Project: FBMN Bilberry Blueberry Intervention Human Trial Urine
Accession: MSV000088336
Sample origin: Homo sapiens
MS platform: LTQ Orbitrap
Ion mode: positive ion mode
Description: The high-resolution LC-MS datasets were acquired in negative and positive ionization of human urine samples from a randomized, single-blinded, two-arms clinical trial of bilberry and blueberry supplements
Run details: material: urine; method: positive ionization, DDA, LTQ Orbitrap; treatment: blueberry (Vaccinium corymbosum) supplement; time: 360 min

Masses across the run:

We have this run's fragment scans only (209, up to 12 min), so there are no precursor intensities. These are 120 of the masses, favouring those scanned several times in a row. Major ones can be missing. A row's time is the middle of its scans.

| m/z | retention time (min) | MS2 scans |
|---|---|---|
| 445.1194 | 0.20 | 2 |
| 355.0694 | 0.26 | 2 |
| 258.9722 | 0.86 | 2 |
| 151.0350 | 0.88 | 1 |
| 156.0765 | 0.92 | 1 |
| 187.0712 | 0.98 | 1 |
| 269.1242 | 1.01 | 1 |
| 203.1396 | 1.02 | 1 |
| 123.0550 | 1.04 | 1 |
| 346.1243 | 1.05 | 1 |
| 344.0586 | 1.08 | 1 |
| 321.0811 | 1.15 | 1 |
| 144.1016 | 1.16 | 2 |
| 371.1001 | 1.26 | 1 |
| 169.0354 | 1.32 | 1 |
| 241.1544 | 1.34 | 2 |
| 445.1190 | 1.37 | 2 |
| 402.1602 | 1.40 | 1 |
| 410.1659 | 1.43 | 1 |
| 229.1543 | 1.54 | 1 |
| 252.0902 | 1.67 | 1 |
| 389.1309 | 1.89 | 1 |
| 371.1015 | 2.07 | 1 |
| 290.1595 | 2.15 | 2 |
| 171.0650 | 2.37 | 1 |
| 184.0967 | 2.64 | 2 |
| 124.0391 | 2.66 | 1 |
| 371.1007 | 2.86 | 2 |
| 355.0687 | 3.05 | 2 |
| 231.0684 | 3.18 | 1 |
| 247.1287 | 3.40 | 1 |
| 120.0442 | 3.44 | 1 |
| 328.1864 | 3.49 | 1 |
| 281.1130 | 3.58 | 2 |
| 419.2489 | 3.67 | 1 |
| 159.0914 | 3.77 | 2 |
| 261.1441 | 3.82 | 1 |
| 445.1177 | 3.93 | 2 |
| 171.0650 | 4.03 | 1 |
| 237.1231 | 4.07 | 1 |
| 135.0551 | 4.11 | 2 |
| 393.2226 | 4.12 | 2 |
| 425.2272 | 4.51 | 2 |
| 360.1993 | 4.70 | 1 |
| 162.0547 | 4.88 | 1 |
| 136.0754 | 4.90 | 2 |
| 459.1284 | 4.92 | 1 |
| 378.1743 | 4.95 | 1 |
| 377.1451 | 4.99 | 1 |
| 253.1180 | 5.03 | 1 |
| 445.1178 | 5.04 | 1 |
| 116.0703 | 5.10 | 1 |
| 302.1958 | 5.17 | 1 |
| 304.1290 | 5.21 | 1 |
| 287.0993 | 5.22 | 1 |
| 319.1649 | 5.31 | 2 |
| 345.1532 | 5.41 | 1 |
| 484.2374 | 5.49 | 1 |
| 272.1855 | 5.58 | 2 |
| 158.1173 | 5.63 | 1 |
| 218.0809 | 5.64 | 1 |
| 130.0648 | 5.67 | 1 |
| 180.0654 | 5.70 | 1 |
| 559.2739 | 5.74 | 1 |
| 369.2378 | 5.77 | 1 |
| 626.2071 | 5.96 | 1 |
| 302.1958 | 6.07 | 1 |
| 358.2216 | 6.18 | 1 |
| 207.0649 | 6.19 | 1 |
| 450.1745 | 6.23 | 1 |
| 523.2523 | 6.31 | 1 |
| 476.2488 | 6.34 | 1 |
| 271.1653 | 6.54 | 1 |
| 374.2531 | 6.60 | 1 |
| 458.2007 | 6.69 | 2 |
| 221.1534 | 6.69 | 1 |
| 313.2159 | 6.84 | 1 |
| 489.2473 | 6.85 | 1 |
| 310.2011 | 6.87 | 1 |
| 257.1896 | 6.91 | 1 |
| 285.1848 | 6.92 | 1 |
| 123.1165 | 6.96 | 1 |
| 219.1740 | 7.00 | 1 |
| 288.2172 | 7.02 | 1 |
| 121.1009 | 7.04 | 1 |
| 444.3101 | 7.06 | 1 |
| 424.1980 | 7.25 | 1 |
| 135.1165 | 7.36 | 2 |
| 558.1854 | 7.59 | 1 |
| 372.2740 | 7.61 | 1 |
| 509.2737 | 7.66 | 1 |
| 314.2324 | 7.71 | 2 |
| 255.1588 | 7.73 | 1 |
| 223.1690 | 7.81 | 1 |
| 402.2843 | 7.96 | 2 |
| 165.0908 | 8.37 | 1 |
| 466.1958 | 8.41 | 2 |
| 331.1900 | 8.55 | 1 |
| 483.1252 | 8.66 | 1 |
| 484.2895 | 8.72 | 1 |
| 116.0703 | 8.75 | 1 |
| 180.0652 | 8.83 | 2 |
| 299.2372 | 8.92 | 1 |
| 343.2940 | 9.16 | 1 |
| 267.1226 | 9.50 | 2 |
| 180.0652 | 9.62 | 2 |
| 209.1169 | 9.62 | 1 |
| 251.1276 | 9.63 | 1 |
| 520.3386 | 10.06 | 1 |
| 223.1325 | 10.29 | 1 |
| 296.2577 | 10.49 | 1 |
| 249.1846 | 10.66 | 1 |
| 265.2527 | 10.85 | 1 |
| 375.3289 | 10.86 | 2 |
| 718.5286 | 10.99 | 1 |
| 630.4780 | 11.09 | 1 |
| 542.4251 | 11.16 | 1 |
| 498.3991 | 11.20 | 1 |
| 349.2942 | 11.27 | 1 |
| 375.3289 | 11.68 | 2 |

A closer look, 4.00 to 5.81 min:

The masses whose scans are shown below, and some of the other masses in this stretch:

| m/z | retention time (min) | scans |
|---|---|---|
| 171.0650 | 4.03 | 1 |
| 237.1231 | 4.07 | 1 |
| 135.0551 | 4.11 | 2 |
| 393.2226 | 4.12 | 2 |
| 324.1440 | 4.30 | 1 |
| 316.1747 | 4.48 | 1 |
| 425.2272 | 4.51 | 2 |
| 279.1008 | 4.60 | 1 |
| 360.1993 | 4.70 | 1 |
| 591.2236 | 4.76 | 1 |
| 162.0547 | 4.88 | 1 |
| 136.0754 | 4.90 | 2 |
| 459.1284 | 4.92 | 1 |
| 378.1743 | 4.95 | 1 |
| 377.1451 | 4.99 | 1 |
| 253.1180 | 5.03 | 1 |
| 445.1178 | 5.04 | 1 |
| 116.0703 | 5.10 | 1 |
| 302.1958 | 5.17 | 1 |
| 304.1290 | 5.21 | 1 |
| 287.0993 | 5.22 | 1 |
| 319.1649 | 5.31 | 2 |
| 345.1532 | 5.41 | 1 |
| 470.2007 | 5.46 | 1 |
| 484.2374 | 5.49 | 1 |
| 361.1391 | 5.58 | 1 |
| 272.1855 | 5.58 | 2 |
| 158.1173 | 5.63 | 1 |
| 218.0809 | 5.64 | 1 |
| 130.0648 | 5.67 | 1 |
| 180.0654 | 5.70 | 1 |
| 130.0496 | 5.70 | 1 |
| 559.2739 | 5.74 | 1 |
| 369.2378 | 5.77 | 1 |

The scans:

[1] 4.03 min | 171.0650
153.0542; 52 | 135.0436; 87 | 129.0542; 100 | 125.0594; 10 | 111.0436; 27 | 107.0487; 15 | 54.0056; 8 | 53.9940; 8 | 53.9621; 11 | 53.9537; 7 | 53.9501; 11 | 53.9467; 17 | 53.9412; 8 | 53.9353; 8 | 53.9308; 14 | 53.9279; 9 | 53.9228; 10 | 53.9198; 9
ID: Ion formula C8H11O4+; adduct and structure open. This scan alone may not settle the call.
Assigned peaks:
- 153.0542 = C8H9O3+ (H2O lost)
- 135.0436 = C8H7O2+ (2 H2O lost)
- 129.0542 = C6H9O3+ (C2H2O lost)
- 125.0594 = C7H9O2+ (CH2O2 lost)
- 111.0436 = C6H7O2+ (C2H4O2 lost)
- 107.0487 = C7H7O+ (CH2O2 + H2O lost)
Candidates for C8H10O4 [M+H]+, with the chance of each:
- CC(=O)OC1=C(C)OC(C)C1=O, p=0.06
- CC(=O)C1=C(O)CC(O)CC1=O, p=0.04
- 5-(5-oxooxolan-2-yl)oxolan-2-one, O=C1CCC(C2CCC(=O)O2)O1, p=0.03
- none of these, p=0.87

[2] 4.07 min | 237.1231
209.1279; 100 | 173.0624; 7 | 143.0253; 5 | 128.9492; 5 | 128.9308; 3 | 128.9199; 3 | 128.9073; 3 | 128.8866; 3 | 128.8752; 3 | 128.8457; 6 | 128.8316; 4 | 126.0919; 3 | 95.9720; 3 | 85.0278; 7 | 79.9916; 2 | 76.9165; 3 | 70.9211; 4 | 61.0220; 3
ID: Ion formula C12H17N2O3+; adduct and structure open.
Assigned peaks:
- 209.1279 = C11H17N2O2+ (CO lost)
- 85.0278 = C4H5O2+ (C8H12N2O lost)

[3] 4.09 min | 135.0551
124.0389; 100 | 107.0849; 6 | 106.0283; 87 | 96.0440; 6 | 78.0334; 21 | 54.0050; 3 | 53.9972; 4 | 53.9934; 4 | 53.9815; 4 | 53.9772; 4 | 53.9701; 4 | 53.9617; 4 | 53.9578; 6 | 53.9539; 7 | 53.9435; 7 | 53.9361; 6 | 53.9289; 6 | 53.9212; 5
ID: C7H7N2O+; most likely C7H6N2O as [M+H]+. No structure assigned. This scan alone may not settle the call.
Assigned peaks:
- 106.0283 = C6H4NO+ (CH3N lost)
- 96.0440 = C5H6NO+ (C2HN lost)
- 78.0334 = C5H4N+ (C2H3NO lost)

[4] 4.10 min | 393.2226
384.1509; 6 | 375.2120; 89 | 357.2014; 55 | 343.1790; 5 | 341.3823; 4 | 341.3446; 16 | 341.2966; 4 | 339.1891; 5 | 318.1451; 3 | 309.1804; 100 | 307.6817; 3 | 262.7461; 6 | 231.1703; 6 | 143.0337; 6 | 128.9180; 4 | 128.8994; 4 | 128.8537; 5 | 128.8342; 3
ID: C17H33N2O8+; most likely C17H32N2O8 as [M+H]+. No structure assigned.
Assigned peaks:
- 375.2120 = C17H31N2O7+ (H2O lost)
- 357.2014 = C17H29N2O6+ (2 H2O lost)
- 309.1804 = C16H25N2O4+
- 231.1703 = C11H23N2O3+ (C6H10O5 lost)

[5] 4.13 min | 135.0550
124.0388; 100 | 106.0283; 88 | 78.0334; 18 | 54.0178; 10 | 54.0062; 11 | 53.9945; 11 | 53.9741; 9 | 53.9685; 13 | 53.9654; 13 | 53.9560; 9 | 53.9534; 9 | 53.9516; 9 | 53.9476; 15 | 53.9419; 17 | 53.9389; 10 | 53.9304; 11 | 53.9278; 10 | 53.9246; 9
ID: Ion formula probably C7H7N2O+. This scan alone may not settle the call. Some main peaks are unassigned, so the spectrum may be mixed.

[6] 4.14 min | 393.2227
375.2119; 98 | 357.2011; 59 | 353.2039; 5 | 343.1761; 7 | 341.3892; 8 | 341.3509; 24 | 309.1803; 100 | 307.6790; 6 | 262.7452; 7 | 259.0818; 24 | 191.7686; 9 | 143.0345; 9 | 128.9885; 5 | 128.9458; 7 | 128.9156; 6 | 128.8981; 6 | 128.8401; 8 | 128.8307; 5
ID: Tentative formulas, best first: C17H33N2O8+ 0.89. The first would be C17H32N2O8 as [M+H]+. Under C17H33N2O8+: assigned ions: 375.2119 C17H31N2O7+, 357.2011 C17H29N2O6+, 309.1803 C16H25N2O4+. Mass differences fit H2O to 375.2119, 2 H2O to 357.2011.

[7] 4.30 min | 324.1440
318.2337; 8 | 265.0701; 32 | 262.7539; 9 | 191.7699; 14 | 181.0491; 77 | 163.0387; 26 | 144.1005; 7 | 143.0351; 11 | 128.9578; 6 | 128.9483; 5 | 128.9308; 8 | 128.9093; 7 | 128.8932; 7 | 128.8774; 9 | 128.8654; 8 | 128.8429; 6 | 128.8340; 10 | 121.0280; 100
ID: Ion formula C16H22NO6+; adduct and structure open.
Assigned peaks:
- 265.0701 = C13H13O6+ (C3H9N lost)
- 181.0491 = C9H9O4+ (C7H13NO2 lost)
- 163.0387 = C9H7O3+ (C7H15NO3 lost)
- 121.0280 = C7H5O2+

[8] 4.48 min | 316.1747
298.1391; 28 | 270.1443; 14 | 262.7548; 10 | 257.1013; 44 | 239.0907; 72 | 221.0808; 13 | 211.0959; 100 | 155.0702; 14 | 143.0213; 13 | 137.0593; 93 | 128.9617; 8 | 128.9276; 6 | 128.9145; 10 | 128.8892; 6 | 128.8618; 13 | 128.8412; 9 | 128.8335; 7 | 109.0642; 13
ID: Ion formula probably C15H26NO6+.
Assigned peaks:
- 257.1013 = C12H17O6+ (C3H9N lost)
- 239.0907 = C12H15O5+
- 221.0808 = C12H13O4+
- 211.0959 = C11H15O4+ (C4H11NO2 lost)
- 155.0702 = C8H11O3+ (C7H15NO3 lost)
- 137.0593 = C8H9O2+ (C7H17NO4 lost)
- 109.0642 = C7H9O+

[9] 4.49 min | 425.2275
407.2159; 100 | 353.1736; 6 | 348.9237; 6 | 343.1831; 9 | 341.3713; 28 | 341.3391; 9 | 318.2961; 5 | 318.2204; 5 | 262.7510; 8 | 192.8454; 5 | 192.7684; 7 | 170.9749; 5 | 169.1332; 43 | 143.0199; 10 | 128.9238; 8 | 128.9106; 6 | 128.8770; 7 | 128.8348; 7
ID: Ion formula probably C21H33N2O7+.
Assigned peaks:
- 407.2159 = C21H31N2O6+ (H2O lost)
- 169.1332 = C9H17N2O+

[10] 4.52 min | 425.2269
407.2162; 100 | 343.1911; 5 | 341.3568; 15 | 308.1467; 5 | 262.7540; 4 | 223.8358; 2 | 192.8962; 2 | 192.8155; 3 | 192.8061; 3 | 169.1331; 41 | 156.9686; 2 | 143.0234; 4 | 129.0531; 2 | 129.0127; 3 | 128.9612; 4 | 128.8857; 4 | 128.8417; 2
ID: Mass differences fit H2O to 407.2162.

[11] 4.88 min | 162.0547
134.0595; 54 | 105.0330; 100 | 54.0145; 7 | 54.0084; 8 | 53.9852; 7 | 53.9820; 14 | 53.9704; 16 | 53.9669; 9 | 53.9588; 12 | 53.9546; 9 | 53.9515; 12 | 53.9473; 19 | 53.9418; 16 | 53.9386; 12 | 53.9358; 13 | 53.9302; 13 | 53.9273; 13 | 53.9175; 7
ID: Ion formula C9H8NO2+; adduct and structure open.
Assigned peaks:
- 134.0595 = C8H8NO+ (CO lost)
- 105.0330 = C7H5O+ (C2H3NO lost)
Candidates, with the chance of each:
- Hippuric acid, O=C(O)CNC(=O)c1ccccc1 as [M+H-H2O]+, p=0.25
- 2-phenyloxazol-5(4H)-one, O=C1CN=C(c2ccccc2)O1 as [M+H]+, p=0.06
- N-Methylphthalimide, CN1C(=O)c2ccccc2C1=O as [M+H]+, p=0.05
- none of these, p=0.64

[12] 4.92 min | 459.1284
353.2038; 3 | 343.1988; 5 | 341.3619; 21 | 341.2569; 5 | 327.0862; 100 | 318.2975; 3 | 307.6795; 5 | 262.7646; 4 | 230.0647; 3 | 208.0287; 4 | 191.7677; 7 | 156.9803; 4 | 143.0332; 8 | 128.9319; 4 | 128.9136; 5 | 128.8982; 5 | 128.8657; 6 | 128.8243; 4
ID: Ion formula probably C23H23O10+.
Assigned peaks:
- 327.0862 = C18H15O6+ (C5H8O4 lost)

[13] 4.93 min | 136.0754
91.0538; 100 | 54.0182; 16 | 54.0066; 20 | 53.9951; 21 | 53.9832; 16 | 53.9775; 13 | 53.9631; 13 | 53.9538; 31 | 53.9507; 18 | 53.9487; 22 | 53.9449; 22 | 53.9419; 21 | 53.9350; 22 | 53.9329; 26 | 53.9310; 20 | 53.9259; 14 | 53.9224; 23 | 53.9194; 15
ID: Ion formula C8H10NO+; adduct and structure open. Some main peaks are unassigned, so the spectrum may be mixed.

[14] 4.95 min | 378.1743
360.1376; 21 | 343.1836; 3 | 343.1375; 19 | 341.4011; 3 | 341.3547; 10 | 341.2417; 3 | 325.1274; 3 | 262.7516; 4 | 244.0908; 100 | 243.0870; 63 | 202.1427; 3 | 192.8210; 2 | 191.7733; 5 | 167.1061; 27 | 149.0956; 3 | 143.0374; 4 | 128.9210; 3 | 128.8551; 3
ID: Ion formula probably C16H28NO9+. This scan alone may not settle the call. Some main peaks are unassigned, so the spectrum may be mixed.

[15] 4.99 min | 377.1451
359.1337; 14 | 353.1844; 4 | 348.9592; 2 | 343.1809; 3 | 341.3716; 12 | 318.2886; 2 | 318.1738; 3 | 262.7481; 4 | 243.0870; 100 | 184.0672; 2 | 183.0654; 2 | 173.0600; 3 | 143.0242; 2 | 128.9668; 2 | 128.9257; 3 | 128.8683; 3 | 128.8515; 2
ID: Tentatively Riboflavin, Cc1cc2nc3c(=O)[nH]c(=O)nc-3n(CC(O)C(O)C(O)CO)c2cc1C (C17H20N4O6, [M+H]+). Class: Pteridines and derivatives.
Assigned peaks:
- 359.1337 = C17H19N4O5+ (H2O lost)
- 243.0870 = C12H11N4O2+ (C5H10O4 lost)
Candidates for C17H20N4O6 [M+H]+, with the chance of each:
- Riboflavin, Cc1cc2nc3c(=O)[nH]c(=O)nc-3n(CC(O)C(O)C(O)CO)c2cc1C, p=0.57
- Cc1ccc2c(nc3c(=O)[nH]c(=O)nc-3n2CC(O)C(O)C(O)CO)c1C, p=0.21
- Cc1cc2nc3[nH]c(=O)n(CC(O)C(O)C(O)CO)c(=O)c3nc2cc1C, p=0.04
- none of these, p=0.18

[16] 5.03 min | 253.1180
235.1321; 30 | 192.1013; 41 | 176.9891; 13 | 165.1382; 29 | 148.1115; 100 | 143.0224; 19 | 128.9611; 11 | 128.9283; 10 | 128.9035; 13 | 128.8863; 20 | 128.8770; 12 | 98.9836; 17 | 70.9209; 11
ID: C12H17N2O4+; most likely C12H16N2O4 as [M+H]+. No structure assigned. This scan alone may not settle the call.
Assigned peaks:
- 192.1013 = C11H14NO2+ (CH3NO2 lost)
- 165.1382 = C10H17N2+ (C2O4 lost)
- 148.1115 = C10H14N+ (C2H3NO4 lost)

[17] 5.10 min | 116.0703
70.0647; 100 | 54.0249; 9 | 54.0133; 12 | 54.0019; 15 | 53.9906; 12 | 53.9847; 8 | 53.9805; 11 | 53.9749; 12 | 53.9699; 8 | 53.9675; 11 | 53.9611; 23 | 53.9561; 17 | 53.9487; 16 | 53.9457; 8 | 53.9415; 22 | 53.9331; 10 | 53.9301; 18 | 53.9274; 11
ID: C5H10NO2+; most likely C5H9NO2 as [M+H]+. No structure assigned. Some main peaks are unassigned, so the spectrum may be mixed.

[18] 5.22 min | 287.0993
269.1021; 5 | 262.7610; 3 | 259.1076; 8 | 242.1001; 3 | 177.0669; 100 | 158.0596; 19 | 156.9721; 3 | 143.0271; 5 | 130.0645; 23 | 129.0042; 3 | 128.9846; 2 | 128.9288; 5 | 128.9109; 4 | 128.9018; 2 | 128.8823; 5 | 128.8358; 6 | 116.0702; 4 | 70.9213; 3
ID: Tentatively Phenylacetylglutamine, NC(=O)CCC(NC(=O)Cc1ccccc1)C(=O)O (C13H16N2O4, [M+Na]+). Another ion of the same compound would help confirm this.
Assigned peaks:
- 158.0596 = C10H8NO+ (C3H8NNaO3 lost)
- 130.0645 = C9H8N+ (C4H8NNaO4 lost)

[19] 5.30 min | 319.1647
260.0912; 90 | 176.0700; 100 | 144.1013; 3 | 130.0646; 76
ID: C17H23N2O4+; most likely C17H22N2O4 as [M+H]+. No structure assigned.
Assigned peaks:
- 260.0912 = C14H14NO4+ (C3H9N lost)
- 176.0700 = C10H10NO2+ (C7H13NO2 lost)
- 130.0646 = C9H8N+ (C8H15NO4 lost)
Candidates for C17H22N2O4 [M+H]+, with the chance of each:
- C[N+](C)(C)CC(CC(=O)[O-])OC(=O)Cc1c[nH]c2ccccc12, p=0.49
- none of these, p=0.51

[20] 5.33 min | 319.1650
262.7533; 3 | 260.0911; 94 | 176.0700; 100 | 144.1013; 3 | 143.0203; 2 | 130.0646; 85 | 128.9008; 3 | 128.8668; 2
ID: C17H23N2O4+; most likely C17H22N2O4 as [M+H]+. No structure assigned.
Assigned peaks:
- 260.0911 = C14H14NO4+ (C3H9N lost)
- 176.0700 = C10H10NO2+ (C7H13NO2 lost)
- 130.0646 = C9H8N+ (C8H15NO4 lost)
Candidates for C17H22N2O4 [M+H]+, with the chance of each:
- C[N+](C)(C)CC(CC(=O)[O-])OC(=O)Cc1c[nH]c2ccccc12, p=0.49
- none of these, p=0.51

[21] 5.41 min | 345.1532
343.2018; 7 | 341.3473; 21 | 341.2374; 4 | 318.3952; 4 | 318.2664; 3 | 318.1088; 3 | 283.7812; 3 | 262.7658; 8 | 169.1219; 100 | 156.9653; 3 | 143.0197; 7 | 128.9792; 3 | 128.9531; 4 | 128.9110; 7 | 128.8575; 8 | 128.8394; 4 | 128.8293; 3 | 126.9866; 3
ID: Mass differences fit C6H8O6 to 169.1219.

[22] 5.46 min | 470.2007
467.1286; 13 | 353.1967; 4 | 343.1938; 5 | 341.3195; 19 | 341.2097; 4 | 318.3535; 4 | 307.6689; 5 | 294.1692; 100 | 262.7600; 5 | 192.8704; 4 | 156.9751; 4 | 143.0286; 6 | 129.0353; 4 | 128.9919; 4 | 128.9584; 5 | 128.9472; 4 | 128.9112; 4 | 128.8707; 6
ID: Ion formula probably C22H32NO10+. This scan alone may not settle the call.
Assigned peaks:
- 294.1692 = C16H24NO4+ (C6H8O6 lost)

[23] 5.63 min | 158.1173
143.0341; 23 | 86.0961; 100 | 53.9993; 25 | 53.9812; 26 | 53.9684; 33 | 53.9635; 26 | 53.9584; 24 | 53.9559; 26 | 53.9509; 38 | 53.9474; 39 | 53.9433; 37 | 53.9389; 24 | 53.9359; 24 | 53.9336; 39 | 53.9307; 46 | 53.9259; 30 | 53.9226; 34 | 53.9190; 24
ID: Ion formula C8H16NO2+; adduct and structure open. Some main peaks are unassigned, so the spectrum may be mixed.

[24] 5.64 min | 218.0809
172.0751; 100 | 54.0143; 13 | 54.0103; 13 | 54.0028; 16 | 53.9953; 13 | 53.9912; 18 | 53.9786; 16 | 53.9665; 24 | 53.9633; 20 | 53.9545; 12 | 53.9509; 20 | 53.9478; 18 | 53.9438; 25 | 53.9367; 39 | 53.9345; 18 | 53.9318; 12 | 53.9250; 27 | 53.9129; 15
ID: C12H12NO3+; most likely C12H11NO3 as [M+H]+. No structure assigned. Some main peaks are unassigned, so the spectrum may be mixed.

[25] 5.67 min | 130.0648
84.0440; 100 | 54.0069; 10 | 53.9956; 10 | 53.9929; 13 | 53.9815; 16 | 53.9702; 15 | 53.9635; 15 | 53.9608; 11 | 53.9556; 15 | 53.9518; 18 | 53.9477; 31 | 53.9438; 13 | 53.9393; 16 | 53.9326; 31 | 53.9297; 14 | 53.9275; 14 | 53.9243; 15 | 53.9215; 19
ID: Ion formula probably C9H8N+. Possibly formed in the source. Some main peaks are unassigned, so the spectrum may be mixed.

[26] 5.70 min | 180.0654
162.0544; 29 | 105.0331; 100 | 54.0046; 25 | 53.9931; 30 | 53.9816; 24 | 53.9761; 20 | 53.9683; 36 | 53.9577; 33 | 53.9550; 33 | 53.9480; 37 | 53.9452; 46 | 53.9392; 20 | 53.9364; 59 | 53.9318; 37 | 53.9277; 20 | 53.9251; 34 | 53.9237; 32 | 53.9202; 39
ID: [M+H]+ of C9H9NO3; a weak lead is Hippuric acid, O=C(O)CNC(=O)c1ccccc1 or something close to it. Some main peaks are unassigned, so the spectrum may be mixed.

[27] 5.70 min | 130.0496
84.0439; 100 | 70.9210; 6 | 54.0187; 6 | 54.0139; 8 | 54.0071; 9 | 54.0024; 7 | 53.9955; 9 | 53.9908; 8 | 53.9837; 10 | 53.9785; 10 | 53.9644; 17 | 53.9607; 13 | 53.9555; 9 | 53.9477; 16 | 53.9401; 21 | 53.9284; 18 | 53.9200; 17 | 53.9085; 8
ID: Ion formula C5H8NO3+; adduct and structure open. This scan alone may not settle the call. Some main peaks are unassigned, so the spectrum may be mixed.

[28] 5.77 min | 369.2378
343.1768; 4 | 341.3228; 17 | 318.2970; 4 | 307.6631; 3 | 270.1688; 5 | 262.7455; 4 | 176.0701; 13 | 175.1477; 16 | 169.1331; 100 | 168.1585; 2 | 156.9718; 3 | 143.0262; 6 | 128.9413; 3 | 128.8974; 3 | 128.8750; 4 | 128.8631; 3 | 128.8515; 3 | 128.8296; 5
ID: Ion formula probably C19H33N2O5+.
Assigned peaks:
- 270.1688 = C14H24NO4+ (C5H9NO lost)
- 176.0701 = C10H10NO2+
- 175.1477 = C13H19+ (C6H14N2O5 lost)
- 169.1331 = C9H17N2O+

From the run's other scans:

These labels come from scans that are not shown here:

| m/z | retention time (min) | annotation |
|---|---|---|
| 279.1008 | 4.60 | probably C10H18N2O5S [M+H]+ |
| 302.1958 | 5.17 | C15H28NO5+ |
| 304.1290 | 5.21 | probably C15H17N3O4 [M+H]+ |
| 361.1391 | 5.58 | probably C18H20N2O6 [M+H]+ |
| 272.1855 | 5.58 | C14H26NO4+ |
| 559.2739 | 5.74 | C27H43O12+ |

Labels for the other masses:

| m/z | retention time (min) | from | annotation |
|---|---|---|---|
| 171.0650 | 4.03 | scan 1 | probably C8H11O4+ |
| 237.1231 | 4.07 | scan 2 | C12H17N2O3+ |
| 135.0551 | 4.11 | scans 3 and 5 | probably C7H6N2O [M+H]+ |
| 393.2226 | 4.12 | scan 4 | probably C17H32N2O8 [M+H]+ |
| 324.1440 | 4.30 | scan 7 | C16H22NO6+ |
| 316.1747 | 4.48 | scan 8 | tentatively C15H26NO6+ |
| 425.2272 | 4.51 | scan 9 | tentatively C21H33N2O7+ |
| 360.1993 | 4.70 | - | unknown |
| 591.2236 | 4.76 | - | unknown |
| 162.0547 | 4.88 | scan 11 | C9H8NO2+ |
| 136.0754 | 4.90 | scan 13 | probably C8H10NO+ (the spectrum may be mixed) |
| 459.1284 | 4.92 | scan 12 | tentatively C23H23O10+ |
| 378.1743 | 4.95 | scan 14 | tentatively C16H28NO9+ (the spectrum may be mixed) |
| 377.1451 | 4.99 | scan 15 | tentatively Riboflavin, C17H20N4O6 [M+H]+ |
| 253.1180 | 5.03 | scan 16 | probably C12H16N2O4 [M+H]+ |
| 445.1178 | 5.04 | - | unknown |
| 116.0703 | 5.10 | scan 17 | probably C5H9NO2 [M+H]+ (the spectrum may be mixed) |
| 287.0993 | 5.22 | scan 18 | tentatively Phenylacetylglutamine, C13H16N2O4 [M+Na]+ |
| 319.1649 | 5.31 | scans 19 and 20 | probably C17H22N2O4 [M+H]+ |
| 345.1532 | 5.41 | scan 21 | unknown |
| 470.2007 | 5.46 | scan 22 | tentatively C22H32NO10+ |
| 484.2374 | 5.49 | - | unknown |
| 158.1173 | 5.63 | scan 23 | probably C8H16NO2+ (the spectrum may be mixed) |
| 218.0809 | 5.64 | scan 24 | probably C12H11NO3 [M+H]+ (the spectrum may be mixed) |
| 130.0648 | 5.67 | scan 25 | tentatively C9H8N+ (the spectrum may be mixed) |
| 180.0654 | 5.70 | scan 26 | tentatively Hippuric acid or an isomer, C9H9NO3 [M+H]+ (the spectrum may be mixed) |
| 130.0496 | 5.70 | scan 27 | probably C5H8NO3+ (the spectrum may be mixed) |
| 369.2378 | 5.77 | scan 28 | tentatively C19H33N2O5+ |